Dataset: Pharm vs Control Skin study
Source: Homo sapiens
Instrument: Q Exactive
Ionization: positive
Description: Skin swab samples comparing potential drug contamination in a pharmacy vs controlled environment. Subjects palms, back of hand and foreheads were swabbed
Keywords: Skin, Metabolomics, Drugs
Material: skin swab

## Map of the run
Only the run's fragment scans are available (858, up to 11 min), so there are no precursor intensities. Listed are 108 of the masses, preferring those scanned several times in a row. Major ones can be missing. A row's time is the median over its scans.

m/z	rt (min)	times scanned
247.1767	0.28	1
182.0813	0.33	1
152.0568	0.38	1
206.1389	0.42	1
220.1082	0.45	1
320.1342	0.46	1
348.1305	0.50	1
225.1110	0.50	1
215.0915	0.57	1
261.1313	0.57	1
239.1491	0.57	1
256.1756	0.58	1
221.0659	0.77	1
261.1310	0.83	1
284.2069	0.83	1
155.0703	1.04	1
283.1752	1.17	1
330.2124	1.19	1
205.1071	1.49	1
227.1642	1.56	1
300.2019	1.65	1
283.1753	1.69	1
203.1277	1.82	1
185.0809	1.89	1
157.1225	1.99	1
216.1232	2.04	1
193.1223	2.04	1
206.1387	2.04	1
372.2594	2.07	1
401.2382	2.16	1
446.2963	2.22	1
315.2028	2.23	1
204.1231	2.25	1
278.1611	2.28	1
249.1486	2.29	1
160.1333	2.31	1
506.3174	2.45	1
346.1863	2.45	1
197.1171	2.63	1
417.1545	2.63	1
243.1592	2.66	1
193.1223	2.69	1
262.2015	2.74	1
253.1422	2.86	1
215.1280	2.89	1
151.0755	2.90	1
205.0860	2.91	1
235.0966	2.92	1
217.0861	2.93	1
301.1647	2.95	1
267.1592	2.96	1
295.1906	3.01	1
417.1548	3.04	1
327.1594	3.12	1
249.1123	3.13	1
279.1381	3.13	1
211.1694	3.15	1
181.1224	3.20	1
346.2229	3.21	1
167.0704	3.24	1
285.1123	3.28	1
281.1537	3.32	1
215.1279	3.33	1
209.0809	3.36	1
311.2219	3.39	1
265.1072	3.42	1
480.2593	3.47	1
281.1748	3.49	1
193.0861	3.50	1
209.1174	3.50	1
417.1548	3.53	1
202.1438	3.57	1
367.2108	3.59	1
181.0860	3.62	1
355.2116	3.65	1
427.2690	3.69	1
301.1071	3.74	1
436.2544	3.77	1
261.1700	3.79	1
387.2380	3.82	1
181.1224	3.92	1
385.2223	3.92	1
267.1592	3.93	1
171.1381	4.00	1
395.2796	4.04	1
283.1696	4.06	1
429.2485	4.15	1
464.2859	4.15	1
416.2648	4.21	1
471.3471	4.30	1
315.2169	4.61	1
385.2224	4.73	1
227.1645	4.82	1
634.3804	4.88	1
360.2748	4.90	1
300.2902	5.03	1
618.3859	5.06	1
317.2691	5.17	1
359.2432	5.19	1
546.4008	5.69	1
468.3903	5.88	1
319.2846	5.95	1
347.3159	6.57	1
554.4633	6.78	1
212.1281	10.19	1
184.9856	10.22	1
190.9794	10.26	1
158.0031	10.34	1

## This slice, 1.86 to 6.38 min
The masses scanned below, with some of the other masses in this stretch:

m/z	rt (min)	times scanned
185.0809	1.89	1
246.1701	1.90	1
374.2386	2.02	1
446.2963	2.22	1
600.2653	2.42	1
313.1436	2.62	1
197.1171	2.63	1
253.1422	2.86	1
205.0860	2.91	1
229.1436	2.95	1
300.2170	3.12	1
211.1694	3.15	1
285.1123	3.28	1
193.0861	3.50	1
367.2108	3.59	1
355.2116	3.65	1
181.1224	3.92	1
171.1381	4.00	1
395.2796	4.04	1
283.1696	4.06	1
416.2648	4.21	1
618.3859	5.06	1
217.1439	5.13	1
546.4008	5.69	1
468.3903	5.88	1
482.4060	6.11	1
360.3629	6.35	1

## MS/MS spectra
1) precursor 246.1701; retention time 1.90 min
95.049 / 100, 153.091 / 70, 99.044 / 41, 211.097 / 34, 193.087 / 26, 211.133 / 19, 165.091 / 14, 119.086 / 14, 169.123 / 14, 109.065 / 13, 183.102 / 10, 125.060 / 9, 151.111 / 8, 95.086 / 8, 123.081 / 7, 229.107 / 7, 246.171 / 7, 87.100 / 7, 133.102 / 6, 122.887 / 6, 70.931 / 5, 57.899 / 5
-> C12H24NO4+; most likely C12H20O4 as [M+NH4]+. No structure assigned. A better scan would help confirm this.
Possible structures for C12H20O4 [M+NH4]+ (probability):
- CC(=O)CCC(=O)CCCCCCC(=O)O (in silico) 0.10
- not listed 0.90
Peak formulas, by exact mass:
- 95.049 C6H7O+
- 95.086 C7H11+
- 99.044 C5H7O2+
- 109.065 C7H9O+
- 119.086 C9H11+
- 123.081 C8H11O+
- 125.060 C7H9O2+
- 133.102 C10H13+
- 151.111 C10H15O+
- 153.091 C9H13O2+
- 165.091 C10H13O2+
- 169.123 C10H17O2+
- 183.102 C10H15O3+
- 211.133 C12H19O3+
- 246.171 C12H24NO4+ precursor

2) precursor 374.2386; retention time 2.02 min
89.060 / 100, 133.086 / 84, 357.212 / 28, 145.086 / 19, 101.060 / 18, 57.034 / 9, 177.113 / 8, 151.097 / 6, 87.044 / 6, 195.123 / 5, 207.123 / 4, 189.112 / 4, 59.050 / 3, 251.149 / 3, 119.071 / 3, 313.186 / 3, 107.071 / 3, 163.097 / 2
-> Tentatively 1,3-bis[2-[2-(2-hydroxyethoxy)ethoxy]ethoxy]propan-2-ol, OCCOCCOCCOCC(O)COCCOCCOCCO or a related isomer (C15H32O9, [M+NH4]+). Class: Glycerolipids.
Possible structures for C15H32O9 [M+NH4]+ (probability):
- 1,3-bis[2-[2-(2-hydroxyethoxy)ethoxy]ethoxy]propan-2-ol, OCCOCCOCCOCC(O)COCCOCCOCCO 0.32
- OCCOCCOCC(COCCOCCO)OCCOCCO 0.07
- OCCOCCOCCOCCOCCOCCOCC(O)CO 0.04
- not listed 0.57
Peak formulas, by exact mass:
- 57.034 C3H5O+
- 87.044 C4H7O2+
- 89.060 C4H9O2+
- 101.060 C5H9O2+
- 133.086 C6H13O3+
- 145.086 C7H13O3+
- 151.097 C6H15O4+
- 177.113 C8H17O4+
- 195.123 C8H19O5+
- 357.212 C15H33O9+

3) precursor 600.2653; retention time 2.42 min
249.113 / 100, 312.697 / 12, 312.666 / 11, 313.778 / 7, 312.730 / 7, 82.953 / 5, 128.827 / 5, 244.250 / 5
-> Tentatively Lyoniresinol 9'-glucoside, COc1cc(C2c3c(cc(OC)c(O)c3OC)CC(CO)C2COC2OC(CO)C(O)C(O)C2O)cc(OC)c1O or a related isomer (C28H38O13, [M+NH4]+). Class: Lignan glycosides.
Peak formulas, by exact mass:
- 249.113 C14H17O4+

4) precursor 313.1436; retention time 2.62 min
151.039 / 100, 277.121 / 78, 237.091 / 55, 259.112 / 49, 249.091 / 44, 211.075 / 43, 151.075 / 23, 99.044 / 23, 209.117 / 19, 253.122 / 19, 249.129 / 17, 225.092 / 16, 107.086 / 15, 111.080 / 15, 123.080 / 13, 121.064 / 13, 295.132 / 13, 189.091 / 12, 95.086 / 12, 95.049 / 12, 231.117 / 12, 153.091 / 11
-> C19H21O4+; most likely C19H20O4 as [M+H]+. No structure assigned.
Peak formulas, by exact mass:
- 95.049 C6H7O+
- 95.086 C7H11+
- 99.044 C5H7O2+
- 107.086 C8H11+
- 111.080 C7H11O+
- 121.064 C8H9O+
- 123.080 C8H11O+
- 151.039 C8H7O3+
- 151.075 C9H11O2+
- 153.091 C9H13O2+
- 189.091 C12H13O2+
- 209.117 C12H17O3+
- 211.075 C14H11O2+
- 225.092 C15H13O2+
- 231.117 C18H15+
- 237.091 C16H13O2+
- 249.091 C17H13O2+
- 253.122 C17H17O2+
- 259.112 C19H15O+

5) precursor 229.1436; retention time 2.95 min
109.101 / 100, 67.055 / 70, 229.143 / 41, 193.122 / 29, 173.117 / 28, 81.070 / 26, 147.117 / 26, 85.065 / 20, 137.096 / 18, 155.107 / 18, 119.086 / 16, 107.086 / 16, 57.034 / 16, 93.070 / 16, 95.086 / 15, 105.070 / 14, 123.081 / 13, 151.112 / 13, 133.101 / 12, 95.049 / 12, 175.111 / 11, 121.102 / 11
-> C12H21O4+; most likely C12H20O4 as [M+H]+. No structure assigned.
Peak formulas, by exact mass:
- 57.034 C3H5O+
- 67.055 C5H7+
- 81.070 C6H9+
- 85.065 C5H9O+
- 93.070 C7H9+
- 95.049 C6H7O+
- 95.086 C7H11+
- 105.070 C8H9+
- 107.086 C8H11+
- 109.101 C8H13+
- 119.086 C9H11+
- 121.102 C9H13+
- 123.081 C8H11O+
- 133.101 C10H13+
- 137.096 C9H13O+
- 147.117 C11H15+
- 151.112 C10H15O+
- 155.107 C9H15O2+
- 173.117 C9H17O3+
- 175.111 C12H15O+
- 193.122 C12H17O2+
- 229.143 C12H21O4+ precursor

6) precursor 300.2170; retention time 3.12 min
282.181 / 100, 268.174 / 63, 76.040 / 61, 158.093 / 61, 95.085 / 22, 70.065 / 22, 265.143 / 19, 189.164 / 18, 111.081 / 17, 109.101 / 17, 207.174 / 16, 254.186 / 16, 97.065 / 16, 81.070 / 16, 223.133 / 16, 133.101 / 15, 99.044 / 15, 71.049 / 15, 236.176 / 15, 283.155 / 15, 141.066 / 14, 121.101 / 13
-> C16H30NO4+; most likely C16H29NO4 as [M+H]+. No structure assigned. Class: Carboxylic acids and derivatives.
Peak formulas, by exact mass:
- 70.065 C4H8N+
- 71.049 C4H7O+
- 76.040 C2H6NO2+
- 81.070 C6H9+
- 95.085 C7H11+
- 97.065 C6H9O+
- 99.044 C5H7O2+
- 109.101 C8H13+
- 111.081 C7H11O+
- 121.101 C9H13+
- 133.101 C10H13+
- 189.164 C14H21+
- 207.174 C14H23O+
- 223.133 C13H19O3+

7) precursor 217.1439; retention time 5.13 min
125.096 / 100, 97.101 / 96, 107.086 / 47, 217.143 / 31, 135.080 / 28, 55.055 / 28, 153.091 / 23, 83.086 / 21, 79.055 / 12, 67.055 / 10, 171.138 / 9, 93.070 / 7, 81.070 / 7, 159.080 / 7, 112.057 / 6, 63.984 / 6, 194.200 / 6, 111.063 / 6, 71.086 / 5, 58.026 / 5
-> Ion formula C11H21O4+; adduct and structure open. Possibly formed in the source.
Peak formulas, by exact mass:
- 55.055 C4H7+
- 67.055 C5H7+
- 71.086 C5H11+
- 79.055 C6H7+
- 81.070 C6H9+
- 83.086 C6H11+
- 93.070 C7H9+
- 97.101 C7H13+
- 107.086 C8H11+
- 125.096 C8H13O+
- 135.080 C9H11O+
- 153.091 C9H13O2+
- 171.138 C10H19O2+
- 217.143 C11H21O4+ precursor

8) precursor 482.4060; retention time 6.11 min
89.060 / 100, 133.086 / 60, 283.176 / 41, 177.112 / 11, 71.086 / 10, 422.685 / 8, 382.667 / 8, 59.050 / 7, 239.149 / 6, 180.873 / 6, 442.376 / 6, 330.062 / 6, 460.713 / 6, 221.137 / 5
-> C25H56NO7+; most likely C25H52O7 as [M+NH4]+. No structure assigned. Class: Organooxygen compounds.
Possible structures for C25H52O7 [M+NH4]+ (probability):
- CCCCCCCCCCCCCOCCOCCOCCOCCOCCOCCO 0.27
- CCCCCCCCCCCC(C)OCCOCCOCCOCCOCCOCCO (in silico) 0.08
- not listed 0.65
Peak formulas, by exact mass:
- 59.050 C3H7O+
- 71.086 C5H11+
- 239.149 C10H23O6+
- 283.176 C12H27O7+

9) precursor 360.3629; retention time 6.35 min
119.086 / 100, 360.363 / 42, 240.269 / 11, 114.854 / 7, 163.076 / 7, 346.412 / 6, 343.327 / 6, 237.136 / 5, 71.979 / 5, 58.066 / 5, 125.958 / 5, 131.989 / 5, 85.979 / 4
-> C25H46N+; most likely C25H46N as [M]+. No structure assigned. Class: Benzene and substituted derivatives. A better scan would help confirm this.
Possible structures for C25H46N [M]+ (probability):
- (4-ethylphenyl)methyl-dimethyl-tetradecylazanium, CCCCCCCCCCCCCC[N+](C)(C)Cc1ccc(CC)cc1 0.42
- not listed 0.58
Peak formulas, by exact mass:
- 58.066 C3H8N+
- 119.086 C9H11+
- 240.269 C16H34N+
- 360.363 C25H46N+ precursor

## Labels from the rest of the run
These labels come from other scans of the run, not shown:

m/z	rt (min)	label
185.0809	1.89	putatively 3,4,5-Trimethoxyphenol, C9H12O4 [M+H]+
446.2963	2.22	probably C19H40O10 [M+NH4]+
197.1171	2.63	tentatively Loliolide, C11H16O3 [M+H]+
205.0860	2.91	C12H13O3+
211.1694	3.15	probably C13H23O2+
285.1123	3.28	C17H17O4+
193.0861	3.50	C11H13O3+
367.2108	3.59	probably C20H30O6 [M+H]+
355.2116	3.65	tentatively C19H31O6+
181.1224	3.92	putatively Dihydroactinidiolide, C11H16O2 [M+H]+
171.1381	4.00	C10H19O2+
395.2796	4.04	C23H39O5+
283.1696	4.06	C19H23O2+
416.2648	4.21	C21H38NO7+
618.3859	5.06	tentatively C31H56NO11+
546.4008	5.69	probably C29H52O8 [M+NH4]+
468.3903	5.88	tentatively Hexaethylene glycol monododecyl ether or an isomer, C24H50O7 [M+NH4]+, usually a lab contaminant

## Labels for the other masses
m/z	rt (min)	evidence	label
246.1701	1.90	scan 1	probably C12H20O4 [M+NH4]+
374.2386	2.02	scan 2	tentatively 1,3-bis[2-[2-(2-hydroxyethoxy)ethoxy]ethoxy]propan-2-ol or an isomer, C15H32O9 [M+NH4]+, usually a lab contaminant
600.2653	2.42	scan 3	tentatively Lyoniresinol 9'-glucoside or an isomer, C28H38O13 [M+NH4]+
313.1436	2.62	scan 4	probably C19H20O4 [M+H]+
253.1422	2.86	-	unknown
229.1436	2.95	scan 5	probably C12H20O4 [M+H]+
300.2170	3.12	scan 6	probably C16H29NO4 [M+H]+
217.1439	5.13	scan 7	C11H21O4+
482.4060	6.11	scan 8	probably C25H52O7 [M+NH4]+
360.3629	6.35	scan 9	probably C25H46N [M]+